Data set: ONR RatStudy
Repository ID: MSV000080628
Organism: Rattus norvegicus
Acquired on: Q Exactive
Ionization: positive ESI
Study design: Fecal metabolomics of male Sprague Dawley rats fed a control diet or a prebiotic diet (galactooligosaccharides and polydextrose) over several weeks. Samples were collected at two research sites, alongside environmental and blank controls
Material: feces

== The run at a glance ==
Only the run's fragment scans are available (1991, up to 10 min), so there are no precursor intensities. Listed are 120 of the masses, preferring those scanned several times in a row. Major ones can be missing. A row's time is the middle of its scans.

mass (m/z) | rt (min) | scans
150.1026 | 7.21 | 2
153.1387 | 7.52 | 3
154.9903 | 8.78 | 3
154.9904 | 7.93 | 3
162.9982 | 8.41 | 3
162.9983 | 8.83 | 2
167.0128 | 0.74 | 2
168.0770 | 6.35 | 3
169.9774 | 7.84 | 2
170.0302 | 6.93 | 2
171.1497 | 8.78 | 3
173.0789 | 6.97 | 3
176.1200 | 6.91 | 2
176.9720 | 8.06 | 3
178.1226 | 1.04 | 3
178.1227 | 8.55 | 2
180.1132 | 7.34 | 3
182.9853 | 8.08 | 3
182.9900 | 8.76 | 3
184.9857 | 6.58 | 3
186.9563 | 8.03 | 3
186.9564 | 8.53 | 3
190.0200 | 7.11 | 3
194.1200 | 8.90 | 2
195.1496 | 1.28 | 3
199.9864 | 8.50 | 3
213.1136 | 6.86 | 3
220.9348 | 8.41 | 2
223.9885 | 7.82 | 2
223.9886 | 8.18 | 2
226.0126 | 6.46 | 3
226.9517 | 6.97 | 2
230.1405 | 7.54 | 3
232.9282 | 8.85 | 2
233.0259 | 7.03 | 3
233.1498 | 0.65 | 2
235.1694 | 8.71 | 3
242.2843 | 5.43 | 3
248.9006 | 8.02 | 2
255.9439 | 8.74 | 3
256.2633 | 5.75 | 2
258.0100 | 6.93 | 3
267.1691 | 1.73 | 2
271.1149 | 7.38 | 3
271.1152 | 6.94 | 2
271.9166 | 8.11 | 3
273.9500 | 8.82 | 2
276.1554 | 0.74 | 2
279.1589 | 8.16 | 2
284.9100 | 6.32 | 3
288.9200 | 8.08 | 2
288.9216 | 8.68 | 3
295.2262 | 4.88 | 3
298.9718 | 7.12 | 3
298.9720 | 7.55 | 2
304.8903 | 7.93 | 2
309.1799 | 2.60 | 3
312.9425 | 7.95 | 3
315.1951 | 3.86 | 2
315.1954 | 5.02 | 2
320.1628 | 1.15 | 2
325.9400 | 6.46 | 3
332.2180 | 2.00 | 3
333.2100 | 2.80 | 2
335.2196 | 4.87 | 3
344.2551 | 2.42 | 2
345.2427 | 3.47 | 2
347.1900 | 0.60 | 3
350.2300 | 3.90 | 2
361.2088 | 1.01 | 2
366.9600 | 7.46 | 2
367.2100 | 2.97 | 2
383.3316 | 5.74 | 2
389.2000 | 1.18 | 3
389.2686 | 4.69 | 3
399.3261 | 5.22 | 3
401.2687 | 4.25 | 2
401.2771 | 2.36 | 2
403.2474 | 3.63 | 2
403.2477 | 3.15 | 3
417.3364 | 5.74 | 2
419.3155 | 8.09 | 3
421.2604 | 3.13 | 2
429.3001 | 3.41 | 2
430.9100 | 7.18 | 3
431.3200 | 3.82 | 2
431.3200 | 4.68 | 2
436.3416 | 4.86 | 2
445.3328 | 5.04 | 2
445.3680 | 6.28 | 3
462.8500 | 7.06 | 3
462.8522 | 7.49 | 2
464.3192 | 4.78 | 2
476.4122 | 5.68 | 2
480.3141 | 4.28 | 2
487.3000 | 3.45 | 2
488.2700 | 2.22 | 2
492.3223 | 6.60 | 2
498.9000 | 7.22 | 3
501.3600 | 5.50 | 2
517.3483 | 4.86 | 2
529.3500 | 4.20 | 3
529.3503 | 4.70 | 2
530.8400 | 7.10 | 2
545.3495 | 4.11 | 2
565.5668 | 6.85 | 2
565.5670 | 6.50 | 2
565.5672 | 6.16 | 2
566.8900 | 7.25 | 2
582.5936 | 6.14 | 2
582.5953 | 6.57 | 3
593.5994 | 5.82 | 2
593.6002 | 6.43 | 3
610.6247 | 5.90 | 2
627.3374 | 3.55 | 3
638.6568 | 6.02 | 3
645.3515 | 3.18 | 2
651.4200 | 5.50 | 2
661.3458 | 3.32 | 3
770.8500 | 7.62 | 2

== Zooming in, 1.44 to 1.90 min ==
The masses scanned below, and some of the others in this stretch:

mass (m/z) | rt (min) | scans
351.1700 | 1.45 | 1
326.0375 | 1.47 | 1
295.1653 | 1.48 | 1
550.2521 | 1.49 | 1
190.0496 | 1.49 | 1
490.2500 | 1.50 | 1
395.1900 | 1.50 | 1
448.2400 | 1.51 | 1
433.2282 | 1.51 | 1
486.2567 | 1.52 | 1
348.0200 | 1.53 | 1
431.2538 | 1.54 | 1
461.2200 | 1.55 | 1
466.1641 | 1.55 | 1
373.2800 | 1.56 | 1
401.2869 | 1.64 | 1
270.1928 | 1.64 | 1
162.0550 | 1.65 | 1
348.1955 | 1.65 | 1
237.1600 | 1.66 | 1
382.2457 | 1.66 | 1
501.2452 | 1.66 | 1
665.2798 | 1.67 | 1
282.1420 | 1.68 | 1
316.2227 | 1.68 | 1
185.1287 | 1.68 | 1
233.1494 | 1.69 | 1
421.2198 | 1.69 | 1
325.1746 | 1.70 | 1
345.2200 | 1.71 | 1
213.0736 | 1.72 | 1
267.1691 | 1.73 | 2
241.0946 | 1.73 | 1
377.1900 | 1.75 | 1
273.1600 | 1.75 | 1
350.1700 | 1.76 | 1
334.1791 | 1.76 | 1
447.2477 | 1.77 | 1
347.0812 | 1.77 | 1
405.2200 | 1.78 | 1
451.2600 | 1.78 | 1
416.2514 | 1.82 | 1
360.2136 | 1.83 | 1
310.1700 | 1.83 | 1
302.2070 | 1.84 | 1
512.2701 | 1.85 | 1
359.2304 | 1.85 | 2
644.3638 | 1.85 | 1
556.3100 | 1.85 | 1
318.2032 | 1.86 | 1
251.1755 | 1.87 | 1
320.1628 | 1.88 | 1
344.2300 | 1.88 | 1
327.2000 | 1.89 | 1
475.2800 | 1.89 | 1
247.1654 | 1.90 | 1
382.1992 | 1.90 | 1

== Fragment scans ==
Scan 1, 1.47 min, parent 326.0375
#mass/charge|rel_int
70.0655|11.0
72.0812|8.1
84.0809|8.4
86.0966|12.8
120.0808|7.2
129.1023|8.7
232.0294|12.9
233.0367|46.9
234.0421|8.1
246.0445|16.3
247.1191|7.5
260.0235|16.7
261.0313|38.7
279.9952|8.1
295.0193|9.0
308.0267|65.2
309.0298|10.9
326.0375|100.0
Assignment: [M+H]+ of C11H11N5O3S2, probably Urothion, CSc1c(C(O)CO)sc2nc3nc(N)[nH]c(=O)c3nc12.
Peaks:
- 326.0375 precursor
- 308.0267 C11H10N5O2S2+ (loss of H2O)
- 295.0193 C10H9N5O2S2+•
- 279.9952 C9H6N5O2S2+ (loss of C2H6O)
- 261.0313 C10H7N5O2S+•
- 260.0235 C10H6N5O2S+
- 246.0445 C10H8N5OS+ (loss of CH4O2S)
- 232.0294 C9H6N5OS+ (loss of C2H6O2S)
- 120.0808 C8H10N+
- 70.0655 C4H8N+
Chance of each structure for C11H11N5O3S2 [M+H]+:
- Urothion, CSc1c(C(O)CO)sc2nc3nc(N)[nH]c(=O)c3nc12 (77%)
- other (23%)

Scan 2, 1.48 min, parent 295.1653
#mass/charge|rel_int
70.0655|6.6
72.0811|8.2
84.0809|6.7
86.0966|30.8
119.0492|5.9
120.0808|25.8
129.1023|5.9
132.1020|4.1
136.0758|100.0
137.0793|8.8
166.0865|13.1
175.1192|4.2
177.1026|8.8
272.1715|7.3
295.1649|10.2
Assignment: C15H22N2O4, seen as [M+H]+. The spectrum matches H-Tyr-Leu-OH, CC(C)CC(NC(=O)C(N)Cc1ccc(O)cc1)C(=O)O (MSI level 2). Regioisomers cannot be ruled out by MS2.
Peaks:
- 295.1649 precursor
- 177.1026 C10H13N2O+
- 166.0865 C9H12NO2+
- 136.0758 C8H10NO+
- 132.1020 C6H14NO2+
- 129.1023 C6H13N2O+
- 120.0808 C8H10N+
- 119.0492 C8H7O+
- 86.0966 C5H12N+
- 84.0809 C5H10N+
- 72.0811 C4H10N+
- 70.0655 C4H8N+

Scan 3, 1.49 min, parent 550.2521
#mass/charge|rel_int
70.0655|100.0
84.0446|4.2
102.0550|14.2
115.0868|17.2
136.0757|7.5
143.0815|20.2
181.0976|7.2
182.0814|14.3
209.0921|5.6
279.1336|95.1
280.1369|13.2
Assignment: The ion is C25H36N5O9+.
Peaks:
- 279.1336 C14H19N2O4+
- 209.0921 C10H13N2O3+
- 182.0814 C9H12NO3+
- 181.0976 C9H13N2O2+
- 143.0815 C6H11N2O2+
- 136.0757 C8H10NO+
- 115.0868 C5H11N2O+
- 102.0550 C4H8NO2+
- 84.0446 C4H6NO+
- 70.0655 C4H8N+

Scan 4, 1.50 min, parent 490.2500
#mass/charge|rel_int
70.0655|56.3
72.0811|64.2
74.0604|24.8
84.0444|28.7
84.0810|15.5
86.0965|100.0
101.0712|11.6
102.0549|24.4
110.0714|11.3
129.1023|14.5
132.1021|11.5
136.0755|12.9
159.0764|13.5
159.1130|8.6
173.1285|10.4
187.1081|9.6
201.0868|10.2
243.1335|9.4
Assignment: Best ion formula, uncertain: C20H36N5O9+.
Peaks:
- 243.1335 C11H19N2O4+
- 201.0868 C8H13N2O4+
- 187.1081 C8H15N2O3+
- 173.1285 C8H17N2O2+
- 159.1130 C7H15N2O2+
- 159.0764 C6H11N2O3+
- 136.0755 C8H10NO+
- 132.1021 C6H14NO2+
- 129.1023 C6H13N2O+
- 110.0714 C5H8N3+
- 102.0549 C4H8NO2+
- 101.0712 C4H9N2O+
- 86.0965 C5H12N+
- 84.0810 C5H10N+
- 84.0444 C4H6NO+
- 74.0604 C3H8NO+
- 72.0811 C4H10N+
- 70.0655 C4H8N+

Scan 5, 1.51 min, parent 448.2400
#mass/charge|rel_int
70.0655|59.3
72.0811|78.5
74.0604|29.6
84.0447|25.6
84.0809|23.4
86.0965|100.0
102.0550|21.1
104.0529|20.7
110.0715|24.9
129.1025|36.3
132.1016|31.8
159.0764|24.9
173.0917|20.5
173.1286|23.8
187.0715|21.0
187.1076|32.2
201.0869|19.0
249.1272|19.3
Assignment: Small ions: 173.0917 C7H13N2O3+, 159.0764 C6H11N2O3+, 102.0550 C4H8NO2+, 86.0965 C5H12N+, 84.0809 C5H10N+, 84.0447 C4H6NO+, 74.0604 C3H8NO+, 72.0811 C4H10N+, 70.0655 C4H8N+. Often a marker: 86.0965 (leucine or isoleucine immonium), 84.0809 (lysine or pipecolate immonium), 84.0447 (glutamate or glutamine fragment); isomers are possible.

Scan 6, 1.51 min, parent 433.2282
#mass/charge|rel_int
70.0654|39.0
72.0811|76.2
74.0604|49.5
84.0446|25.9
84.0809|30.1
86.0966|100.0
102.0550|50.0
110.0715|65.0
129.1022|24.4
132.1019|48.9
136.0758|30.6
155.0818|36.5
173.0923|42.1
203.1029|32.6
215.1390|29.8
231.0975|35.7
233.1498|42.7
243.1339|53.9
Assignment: C18H33N4O8+; most likely C18H32N4O8 as [M+H]+. No structure assigned.
Peaks:
- 243.1339 C11H19N2O4+
- 233.1498 C10H21N2O4+
- 231.0975 C9H15N2O5+
- 215.1390 C10H19N2O3+
- 203.1029 C8H15N2O4+
- 173.0923 C7H13N2O3+
- 155.0818 C7H11N2O2+
- 136.0758 C8H10NO+
- 132.1019 C6H14NO2+
- 129.1022 C6H13N2O+
- 110.0715 C5H8N3+
- 102.0550 C4H8NO2+
- 86.0966 C5H12N+
- 84.0809 C5H10N+
- 84.0446 C4H6NO+
- 74.0604 C3H8NO+
- 72.0811 C4H10N+
- 70.0654 C4H8N+

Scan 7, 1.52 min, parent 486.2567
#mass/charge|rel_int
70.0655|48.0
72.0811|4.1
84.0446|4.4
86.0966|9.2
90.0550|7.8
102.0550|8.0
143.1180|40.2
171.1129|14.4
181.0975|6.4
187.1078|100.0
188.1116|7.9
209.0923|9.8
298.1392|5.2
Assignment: C21H36N5O8+; most likely C21H35N5O8 as [M+H]+. No structure assigned.
Peaks:
- 298.1392 C13H20N3O5+
- 209.0923 C10H13N2O3+
- 187.1078 C8H15N2O3+
- 181.0975 C9H13N2O2+
- 171.1129 C8H15N2O2+
- 143.1180 C7H15N2O+
- 102.0550 C4H8NO2+
- 90.0550 C3H8NO2+
- 86.0966 C5H12N+
- 84.0446 C4H6NO+
- 72.0811 C4H10N+
- 70.0655 C4H8N+

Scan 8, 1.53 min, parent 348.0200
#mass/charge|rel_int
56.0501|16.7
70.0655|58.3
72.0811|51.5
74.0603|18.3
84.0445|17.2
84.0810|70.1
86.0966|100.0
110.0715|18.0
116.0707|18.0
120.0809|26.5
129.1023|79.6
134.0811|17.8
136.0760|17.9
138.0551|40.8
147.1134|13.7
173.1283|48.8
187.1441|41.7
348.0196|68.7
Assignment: Elutes with scan 1, and together they fit one molecule, C11H11N5O3S2, as [M+H]+ there and [M+Na]+ here. So this ion is probably C11H11N5NaO3S2+.

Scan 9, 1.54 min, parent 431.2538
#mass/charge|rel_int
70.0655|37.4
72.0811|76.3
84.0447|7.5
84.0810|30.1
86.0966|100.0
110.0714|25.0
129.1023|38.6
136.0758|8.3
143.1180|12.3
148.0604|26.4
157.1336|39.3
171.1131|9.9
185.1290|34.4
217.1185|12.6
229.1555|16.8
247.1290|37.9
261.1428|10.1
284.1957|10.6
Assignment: C19H35N4O7+; most likely C19H34N4O7 as [M+H]+. No structure assigned.
Peaks:
- 284.1957 C14H26N3O3+
- 247.1290 C10H19N2O5+
- 229.1555 C11H21N2O3+
- 217.1185 C9H17N2O4+
- 185.1290 C9H17N2O2+
- 171.1131 C8H15N2O2+
- 157.1336 C8H17N2O+
- 148.0604 C5H10NO4+
- 143.1180 C7H15N2O+
- 136.0758 C8H10NO+
- 129.1023 C6H13N2O+
- 110.0714 C5H8N3+
- 86.0966 C5H12N+
- 84.0810 C5H10N+
- 84.0447 C4H6NO+
- 72.0811 C4H10N+
- 70.0655 C4H8N+

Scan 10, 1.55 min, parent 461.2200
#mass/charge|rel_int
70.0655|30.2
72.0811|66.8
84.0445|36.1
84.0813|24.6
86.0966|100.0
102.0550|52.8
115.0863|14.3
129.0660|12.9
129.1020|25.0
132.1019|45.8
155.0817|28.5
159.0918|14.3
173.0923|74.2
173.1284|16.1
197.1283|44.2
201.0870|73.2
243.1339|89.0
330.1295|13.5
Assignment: Small ions: 159.0918 C10H11N2+, 129.0660 C5H9N2O2+, 115.0863 C5H11N2O+, 102.0550 C4H8NO2+, 86.0966 C5H12N+, 84.0813 C5H10N+, 84.0445 C4H6NO+, 72.0811 C4H10N+, 70.0655 C4H8N+. Often a marker: 86.0966 (leucine or isoleucine immonium), 84.0813 (lysine or pipecolate immonium), 84.0445 (glutamate or glutamine fragment); isomers are possible.

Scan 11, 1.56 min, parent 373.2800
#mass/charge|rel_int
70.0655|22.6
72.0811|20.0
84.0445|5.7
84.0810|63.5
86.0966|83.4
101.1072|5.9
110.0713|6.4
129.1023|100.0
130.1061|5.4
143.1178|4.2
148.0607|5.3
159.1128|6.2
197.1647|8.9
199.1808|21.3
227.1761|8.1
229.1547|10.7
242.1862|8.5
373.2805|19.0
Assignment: [M+H]+ of C18H36N4O4; a weak lead is Lys-Ile-Leu, CCC(C)C(NC(=O)C(N)CCCCN)C(=O)NC(CC(C)C)C(=O)O or something close to it.
Peaks:
- 373.2805 precursor
- 242.1862 C12H24N3O2+
- 229.1547 C11H21N2O3+
- 227.1761 C12H23N2O2+
- 199.1808 C11H23N2O+
- 197.1647 C11H21N2O+
- 159.1128 C7H15N2O2+
- 148.0607 C5H10NO4+
- 143.1178 C7H15N2O+
- 129.1023 C6H13N2O+
- 110.0713 C5H8N3+
- 101.1072 C5H13N2+
- 86.0966 C5H12N+
- 84.0810 C5H10N+
- 84.0445 C4H6NO+
- 72.0811 C4H10N+
- 70.0655 C4H8N+

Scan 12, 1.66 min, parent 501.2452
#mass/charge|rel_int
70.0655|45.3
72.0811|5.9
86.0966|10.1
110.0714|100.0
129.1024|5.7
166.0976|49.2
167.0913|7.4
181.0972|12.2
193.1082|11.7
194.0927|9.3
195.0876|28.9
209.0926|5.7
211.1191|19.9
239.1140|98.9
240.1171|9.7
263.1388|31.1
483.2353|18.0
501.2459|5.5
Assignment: C24H33N6O6+; most likely C24H32N6O6 as [M+H]+. No structure assigned.
Peaks:
- 501.2459 precursor
- 483.2353 C24H31N6O5+ (loss of H2O)
- 263.1388 C14H19N2O3+
- 239.1140 C10H15N4O3+
- 209.0926 C10H13N2O3+
- 194.0927 C9H12N3O2+
- 181.0972 C9H13N2O2+
- 167.0913 C6H15O5+
- 166.0976 C8H12N3O+
- 129.1024 C6H13N2O+
- 110.0714 C5H8N3+
- 86.0966 C5H12N+
- 72.0811 C4H10N+
- 70.0655 C4H8N+
Chance of each structure for C24H32N6O6 [M+H]+:
- CC(O)C(NC(=O)C(N)Cc1cnc[nH]1)C(=O)N1CCCC1C(=O)NC(Cc1ccccc1)C(=O)O (in silico) (21%)
- other (79%)

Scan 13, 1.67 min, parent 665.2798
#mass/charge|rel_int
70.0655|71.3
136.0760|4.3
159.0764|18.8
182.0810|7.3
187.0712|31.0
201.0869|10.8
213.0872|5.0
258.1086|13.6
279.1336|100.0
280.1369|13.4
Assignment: Small ions: 159.0764 C6H11N2O3+, 70.0655 C4H8N+. Often a marker: 70.0655 (proline immonium); isomers are possible.

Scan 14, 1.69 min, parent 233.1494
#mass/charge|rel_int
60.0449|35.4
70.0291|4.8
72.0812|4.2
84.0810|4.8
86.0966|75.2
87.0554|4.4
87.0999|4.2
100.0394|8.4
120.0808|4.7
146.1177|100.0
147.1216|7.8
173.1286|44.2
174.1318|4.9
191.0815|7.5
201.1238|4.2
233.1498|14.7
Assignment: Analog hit: Ser-Ile | CCC(C)C(NC(=O)C(N)CO)C(=O)O | [M+H]+ | delta +14.0157 | +CH2. Likely C10H20N2O4, observed as [M+H]+. Probably one more CH2 (methylated form or homolog); the site is not known. The scaffold is a hypothesis.
Peaks:
- 233.1498 precursor
- 201.1238 C9H17N2O3+ (loss of CH4O)
- 173.1286 C8H17N2O2+ (loss of C2H4O2)
- 146.1177 C7H16NO2+ (loss of C3H5NO2)
- 87.0554 C3H7N2O+
- 86.0966 C5H12N+
- 84.0810 C5H10N+
- 72.0812 C4H10N+
- 60.0449 C2H6NO+

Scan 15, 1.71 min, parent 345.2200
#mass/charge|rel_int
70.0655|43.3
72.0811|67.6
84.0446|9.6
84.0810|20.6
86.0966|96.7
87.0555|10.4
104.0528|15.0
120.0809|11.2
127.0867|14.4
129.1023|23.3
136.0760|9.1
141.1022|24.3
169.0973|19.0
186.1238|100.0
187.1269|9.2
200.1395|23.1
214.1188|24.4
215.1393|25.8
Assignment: Small ions: 120.0809 C8H10N+, 87.0555 C3H7N2O+, 86.0966 C5H12N+, 84.0810 C5H10N+, 84.0446 C4H6NO+, 72.0811 C4H10N+, 70.0655 C4H8N+. Often a marker: 86.0966 (leucine or isoleucine immonium), 84.0810 (lysine or pipecolate immonium), 70.0655 (proline immonium); isomers are possible.

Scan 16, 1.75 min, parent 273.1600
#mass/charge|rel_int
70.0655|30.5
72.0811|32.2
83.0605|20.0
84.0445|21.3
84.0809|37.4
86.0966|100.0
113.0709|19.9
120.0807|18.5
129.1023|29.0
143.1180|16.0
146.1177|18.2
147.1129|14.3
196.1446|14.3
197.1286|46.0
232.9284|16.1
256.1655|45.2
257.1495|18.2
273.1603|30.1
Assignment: Best ion formula, uncertain: C16H21N2O2+. The call may need more than this one scan.
Peaks:
- 273.1603 precursor
- 197.1286 C10H17N2O2+ (loss of C6H4)
- 147.1129 C6H15N2O2+
- 146.1177 C7H16NO2+
- 143.1180 C7H15N2O+
- 129.1023 C6H13N2O+
- 120.0807 C8H10N+
- 113.0709 C5H9N2O+
- 86.0966 C5H12N+
- 84.0809 C5H10N+
- 84.0445 C4H6NO+
- 83.0605 C4H7N2+
- 72.0811 C4H10N+
- 70.0655 C4H8N+

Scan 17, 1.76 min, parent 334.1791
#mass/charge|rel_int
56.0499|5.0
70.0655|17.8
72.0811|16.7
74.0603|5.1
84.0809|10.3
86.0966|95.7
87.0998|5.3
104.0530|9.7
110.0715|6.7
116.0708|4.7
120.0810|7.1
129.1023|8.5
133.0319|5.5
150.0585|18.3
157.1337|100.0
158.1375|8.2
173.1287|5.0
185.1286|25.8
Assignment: C14H28N3O4S+; most likely C14H27N3O4S as [M+H]+. No structure assigned.
Peaks:
- 185.1286 C9H17N2O2+
- 173.1287 C8H17N2O2+
- 157.1337 C8H17N2O+
- 150.0585 C5H12NO2S+
- 133.0319 C5H9O2S+
- 129.1023 C6H13N2O+
- 120.0810 C8H10N+
- 116.0708 C5H10NO2+
- 110.0715 C5H8N3+
- 104.0530 C4H10NS+
- 86.0966 C5H12N+
- 84.0809 C5H10N+
- 74.0603 C3H8NO+
- 72.0811 C4H10N+
- 70.0655 C4H8N+
- 56.0499 C3H6N+

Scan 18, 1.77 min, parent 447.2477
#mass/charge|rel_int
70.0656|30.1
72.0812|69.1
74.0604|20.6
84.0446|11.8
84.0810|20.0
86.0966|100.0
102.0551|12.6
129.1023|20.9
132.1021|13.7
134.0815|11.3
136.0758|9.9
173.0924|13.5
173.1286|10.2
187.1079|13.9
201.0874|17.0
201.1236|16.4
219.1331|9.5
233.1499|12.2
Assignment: C19H35N4O8+; most likely C19H34N4O8 as [M+H]+. No structure assigned.
Peaks:
- 233.1499 C10H21N2O4+
- 219.1331 C9H19N2O4+
- 201.1236 C9H17N2O3+
- 201.0874 C8H13N2O4+
- 187.1079 C8H15N2O3+
- 173.1286 C8H17N2O2+
- 173.0924 C7H13N2O3+
- 136.0758 C8H10NO+
- 134.0815 C5H12NO3+
- 132.1021 C6H14NO2+
- 129.1023 C6H13N2O+
- 102.0551 C4H8NO2+
- 86.0966 C5H12N+
- 84.0810 C5H10N+
- 84.0446 C4H6NO+
- 74.0604 C3H8NO+
- 72.0812 C4H10N+
- 70.0656 C4H8N+

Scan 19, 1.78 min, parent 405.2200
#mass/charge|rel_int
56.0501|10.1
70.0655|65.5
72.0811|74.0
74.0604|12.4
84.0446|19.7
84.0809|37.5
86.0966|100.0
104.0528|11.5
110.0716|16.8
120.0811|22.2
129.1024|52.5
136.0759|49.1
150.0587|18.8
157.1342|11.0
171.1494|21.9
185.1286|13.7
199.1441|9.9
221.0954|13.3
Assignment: Ranked ion formulas (unconfirmed): C22H33N2O3S+, score 0.19. Small ions: 157.1342 C8H17N2O+, 120.0811 C8H10N+, 86.0966 C5H12N+, 84.0809 C5H10N+, 84.0446 C4H6NO+, 74.0604 C3H8NO+, 72.0811 C4H10N+, 70.0655 C4H8N+, 56.0501 C3H6N+. Often a marker: 120.0811 (phenylalanine immonium), 86.0966 (leucine or isoleucine immonium), 84.0809 (lysine or pipecolate immonium); isomers are possible.

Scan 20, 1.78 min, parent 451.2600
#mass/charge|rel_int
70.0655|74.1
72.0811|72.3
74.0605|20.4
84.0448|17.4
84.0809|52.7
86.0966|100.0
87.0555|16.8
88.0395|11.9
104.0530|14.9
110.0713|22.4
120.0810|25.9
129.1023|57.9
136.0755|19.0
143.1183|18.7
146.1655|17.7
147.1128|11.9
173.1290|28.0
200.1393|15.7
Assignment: Small ions: 147.1128 C6H15N2O2+, 146.1655 C7H20N3+, 143.1183 C7H15N2O+, 120.0810 C8H10N+, 88.0395 C3H6NO2+, 87.0555 C3H7N2O+, 86.0966 C5H12N+, 84.0809 C5H10N+, 84.0448 C4H6NO+, 74.0605 C3H8NO+, 72.0811 C4H10N+, 70.0655 C4H8N+. Often a marker: 120.0810 (phenylalanine immonium), 86.0966 (leucine or isoleucine immonium), 84.0809 (lysine or pipecolate immonium); isomers are possible.

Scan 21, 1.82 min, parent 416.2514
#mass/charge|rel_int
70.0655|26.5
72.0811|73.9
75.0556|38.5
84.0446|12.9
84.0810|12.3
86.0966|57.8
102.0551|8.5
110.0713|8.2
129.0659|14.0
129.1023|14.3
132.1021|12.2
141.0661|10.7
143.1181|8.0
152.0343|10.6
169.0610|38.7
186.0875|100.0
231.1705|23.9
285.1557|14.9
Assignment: C18H34N5O6+; most likely C18H33N5O6 as [M+H]+. No structure assigned.
Peaks:
- 285.1557 C12H21N4O4+
- 231.1705 C11H23N2O3+
- 186.0875 C7H12N3O3+
- 169.0610 C7H9N2O3+
- 152.0343 C7H6NO3+
- 143.1181 C7H15N2O+
- 141.0661 C6H9N2O2+
- 132.1021 C6H14NO2+
- 129.1023 C6H13N2O+
- 129.0659 C5H9N2O2+
- 110.0713 C5H8N3+
- 102.0551 C4H8NO2+
- 86.0966 C5H12N+
- 84.0810 C5H10N+
- 84.0446 C4H6NO+
- 75.0556 C2H7N2O+
- 72.0811 C4H10N+
- 70.0655 C4H8N+

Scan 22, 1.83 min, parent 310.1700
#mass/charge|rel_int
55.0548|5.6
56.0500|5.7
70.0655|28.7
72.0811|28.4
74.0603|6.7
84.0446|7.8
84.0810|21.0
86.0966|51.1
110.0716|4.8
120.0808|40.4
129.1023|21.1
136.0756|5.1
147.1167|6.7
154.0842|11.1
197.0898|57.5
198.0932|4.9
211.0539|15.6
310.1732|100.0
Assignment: Small ions: 120.0808 C8H10N+, 86.0966 C5H12N+, 84.0810 C5H10N+, 84.0446 C4H6NO+, 74.0603 C3H8NO+, 72.0811 C4H10N+, 70.0655 C4H8N+, 56.0500 C3H6N+, 55.0548 C4H7+. Often a marker: 120.0808 (phenylalanine immonium), 86.0966 (leucine or isoleucine immonium), 84.0810 (lysine or pipecolate immonium); isomers are possible.

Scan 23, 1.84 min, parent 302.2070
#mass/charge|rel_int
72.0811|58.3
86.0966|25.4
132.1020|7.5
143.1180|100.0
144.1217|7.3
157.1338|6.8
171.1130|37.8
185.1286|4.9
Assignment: C14H28N3O4+; most likely C14H27N3O4 as [M+H]+. No structure assigned.
Peaks:
- 185.1286 C9H17N2O2+
- 171.1130 C8H15N2O2+
- 157.1338 C8H17N2O+
- 143.1180 C7H15N2O+
- 132.1020 C6H14NO2+
- 86.0966 C5H12N+
- 72.0811 C4H10N+
Chance of each structure for C14H27N3O4 [M+H]+:
- Ala-Val-Ile, CCC(C)C(NC(=O)C(NC(=O)C(C)N)C(C)C)C(=O)O (18%)
- Ala-Val-Leu, CC(C)CC(NC(=O)C(NC(=O)C(C)N)C(C)C)C(=O)O (12%)
- other (70%)

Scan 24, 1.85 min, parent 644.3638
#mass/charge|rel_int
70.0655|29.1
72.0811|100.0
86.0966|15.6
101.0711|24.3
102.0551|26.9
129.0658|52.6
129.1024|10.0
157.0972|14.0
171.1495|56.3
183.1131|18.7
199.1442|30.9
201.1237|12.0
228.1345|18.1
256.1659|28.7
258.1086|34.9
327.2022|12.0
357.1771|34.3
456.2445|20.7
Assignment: C28H50N7O10+; most likely C28H49N7O10 as [M+H]+. No structure assigned.
Peaks:
- 256.1659 C12H22N3O3+
- 228.1345 C10H18N3O3+
- 201.1237 C9H17N2O3+
- 199.1442 C10H19N2O2+
- 183.1131 C9H15N2O2+
- 171.1495 C9H19N2O+
- 157.0972 C7H13N2O2+
- 129.1024 C6H13N2O+
- 129.0658 C5H9N2O2+
- 102.0551 C4H8NO2+
- 101.0711 C4H9N2O+
- 86.0966 C5H12N+
- 72.0811 C4H10N+
- 70.0655 C4H8N+
Chance of each structure for C28H49N7O10 [M+H]+:
- CC(NC(=O)C(NC(=O)C(CCC(=O)O)NC(=O)C(C)NC(=O)CNC(=O)C(NC(=O)C(N)C(C)C)C(C)C)C(C)C)C(=O)O (in silico) (10%)
- other (90%)

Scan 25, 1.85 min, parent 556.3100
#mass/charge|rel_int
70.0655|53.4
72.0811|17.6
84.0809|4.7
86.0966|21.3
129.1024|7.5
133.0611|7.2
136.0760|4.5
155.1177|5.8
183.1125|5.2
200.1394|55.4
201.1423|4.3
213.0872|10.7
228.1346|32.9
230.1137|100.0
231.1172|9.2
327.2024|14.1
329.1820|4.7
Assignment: C24H42N7O8+; most likely C24H41N7O8 as [M+H]+. No structure assigned.
Peaks:
- 329.1820 C14H25N4O5+
- 228.1346 C10H18N3O3+
- 200.1394 C9H18N3O2+
- 183.1125 C9H15N2O2+
- 155.1177 C8H15N2O+
- 136.0760 C8H10NO+
- 133.0611 C4H9N2O3+
- 129.1024 C6H13N2O+
- 86.0966 C5H12N+
- 84.0809 C5H10N+
- 72.0811 C4H10N+
- 70.0655 C4H8N+
Chance of each structure for C24H41N7O8 [M+H]+:
- CCC(C)C(NC(=O)C(N)CC(N)=O)C(=O)NC(C(=O)N1CCCC1C(=O)NC(CC(N)=O)C(=O)O)C(C)C (in silico) (12%)
- CC(C)CC(NC(=O)C(N)CC(N)=O)C(=O)NC(C(=O)N1CCCC1C(=O)NC(CC(N)=O)C(=O)O)C(C)C (in silico) (3%)
- other (85%)

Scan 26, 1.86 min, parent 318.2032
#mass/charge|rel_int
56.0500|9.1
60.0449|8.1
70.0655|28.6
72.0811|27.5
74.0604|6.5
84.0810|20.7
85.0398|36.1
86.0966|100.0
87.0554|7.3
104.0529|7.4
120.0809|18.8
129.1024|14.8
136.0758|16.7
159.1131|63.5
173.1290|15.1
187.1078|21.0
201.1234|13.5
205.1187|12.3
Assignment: C14H28N3O5+; most likely C14H27N3O5 as [M+H]+. No structure assigned.
Peaks:
- 205.1187 C8H17N2O4+
- 201.1234 C9H17N2O3+
- 187.1078 C8H15N2O3+
- 173.1290 C8H17N2O2+
- 159.1131 C7H15N2O2+
- 136.0758 C8H10NO+
- 129.1024 C6H13N2O+
- 120.0809 C8H10N+
- 87.0554 C3H7N2O+
- 86.0966 C5H12N+
- 85.0398 C3H5N2O+
- 84.0810 C5H10N+
- 74.0604 C3H8NO+
- 72.0811 C4H10N+
- 70.0655 C4H8N+
- 60.0449 C2H6NO+
- 56.0500 C3H6N+

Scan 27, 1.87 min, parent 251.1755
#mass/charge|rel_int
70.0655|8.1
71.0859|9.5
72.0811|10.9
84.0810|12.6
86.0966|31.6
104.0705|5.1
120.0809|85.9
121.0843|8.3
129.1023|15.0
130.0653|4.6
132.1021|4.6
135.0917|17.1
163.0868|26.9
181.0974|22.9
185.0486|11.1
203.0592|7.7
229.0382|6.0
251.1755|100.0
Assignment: The ion is C14H23N2O2+. Likely class: Carboxylic acids and derivatives.
Peaks:
- 251.1755 precursor
- 181.0974 C9H13N2O2+ (loss of C5H10)
- 163.0868 C9H11N2O+ (loss of C5H12O)
- 135.0917 C8H11N2+
- 132.1021 C6H14NO2+
- 130.0653 C9H8N+
- 129.1023 C6H13N2O+
- 120.0809 C8H10N+
- 104.0705 C4H10NO2+
- 86.0966 C5H12N+
- 84.0810 C5H10N+
- 72.0811 C4H10N+
- 71.0859 C5H11+
- 70.0655 C4H8N+

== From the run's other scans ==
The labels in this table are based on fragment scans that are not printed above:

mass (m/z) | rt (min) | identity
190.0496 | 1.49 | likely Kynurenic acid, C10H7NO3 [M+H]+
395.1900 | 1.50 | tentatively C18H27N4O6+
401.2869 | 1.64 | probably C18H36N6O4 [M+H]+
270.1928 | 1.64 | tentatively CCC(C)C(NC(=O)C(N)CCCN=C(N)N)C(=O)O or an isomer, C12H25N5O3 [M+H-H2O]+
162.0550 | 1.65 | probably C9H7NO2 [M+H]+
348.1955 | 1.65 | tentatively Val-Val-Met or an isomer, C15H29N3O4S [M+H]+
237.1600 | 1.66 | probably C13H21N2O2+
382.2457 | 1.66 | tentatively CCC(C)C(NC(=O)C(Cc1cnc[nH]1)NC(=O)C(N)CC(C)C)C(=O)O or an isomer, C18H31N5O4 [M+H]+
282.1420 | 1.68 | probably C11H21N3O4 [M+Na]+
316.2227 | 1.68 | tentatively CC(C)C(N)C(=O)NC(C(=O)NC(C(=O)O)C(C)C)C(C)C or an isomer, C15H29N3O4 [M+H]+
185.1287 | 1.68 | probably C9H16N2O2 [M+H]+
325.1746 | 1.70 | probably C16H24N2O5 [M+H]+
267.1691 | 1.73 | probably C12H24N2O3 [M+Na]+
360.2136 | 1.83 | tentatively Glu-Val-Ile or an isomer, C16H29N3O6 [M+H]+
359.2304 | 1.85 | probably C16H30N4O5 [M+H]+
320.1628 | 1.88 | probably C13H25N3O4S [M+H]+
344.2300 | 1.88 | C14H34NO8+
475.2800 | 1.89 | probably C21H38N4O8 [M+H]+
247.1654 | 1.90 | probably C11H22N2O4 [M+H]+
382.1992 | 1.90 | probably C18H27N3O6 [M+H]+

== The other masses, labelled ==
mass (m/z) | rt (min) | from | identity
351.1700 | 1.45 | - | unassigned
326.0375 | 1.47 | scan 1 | likely Urothion, C11H11N5O3S2 [M+H]+
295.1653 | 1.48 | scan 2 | putatively H-Tyr-Leu-OH or an isomer, C15H22N2O4 [M+H]+
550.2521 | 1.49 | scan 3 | C25H36N5O9+
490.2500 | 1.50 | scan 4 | tentatively C20H36N5O9+
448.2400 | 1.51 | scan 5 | unassigned
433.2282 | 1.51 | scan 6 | probably C18H32N4O8 [M+H]+
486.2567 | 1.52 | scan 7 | probably C21H35N5O8 [M+H]+
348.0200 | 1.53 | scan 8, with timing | probably [M+Na]+ of the molecule that gives 326.0375 (likely Urothion)
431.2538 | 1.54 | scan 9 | probably C19H34N4O7 [M+H]+
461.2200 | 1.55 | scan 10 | unassigned
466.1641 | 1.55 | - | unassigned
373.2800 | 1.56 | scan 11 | tentatively Lys-Ile-Leu or an isomer, C18H36N4O4 [M+H]+
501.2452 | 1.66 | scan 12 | probably C24H32N6O6 [M+H]+
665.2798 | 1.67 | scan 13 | unassigned
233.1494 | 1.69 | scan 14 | probably C10H20N2O4 [M+H]+
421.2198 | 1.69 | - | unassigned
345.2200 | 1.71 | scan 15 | unassigned
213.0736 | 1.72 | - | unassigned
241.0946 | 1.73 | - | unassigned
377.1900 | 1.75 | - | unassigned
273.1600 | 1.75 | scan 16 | tentatively C16H21N2O2+
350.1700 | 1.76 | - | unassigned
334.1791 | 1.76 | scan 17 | probably C14H27N3O4S [M+H]+
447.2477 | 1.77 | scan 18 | probably C19H34N4O8 [M+H]+
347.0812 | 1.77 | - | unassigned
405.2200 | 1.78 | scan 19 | unassigned
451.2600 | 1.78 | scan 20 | unassigned
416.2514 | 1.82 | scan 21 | probably C18H33N5O6 [M+H]+
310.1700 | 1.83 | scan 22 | unassigned
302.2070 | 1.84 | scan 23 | probably C14H27N3O4 [M+H]+
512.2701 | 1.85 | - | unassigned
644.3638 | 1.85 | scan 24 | probably C28H49N7O10 [M+H]+
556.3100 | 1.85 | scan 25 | probably C24H41N7O8 [M+H]+
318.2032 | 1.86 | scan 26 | probably C14H27N3O5 [M+H]+
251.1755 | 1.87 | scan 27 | C14H23N2O2+
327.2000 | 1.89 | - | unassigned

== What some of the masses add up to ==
- At 1.47 min, 2 masses probably come from one molecule, likely Urothion (C11H11N5O3S2): 326.0375 [M+H]+ and 348.0200 [M+Na]+.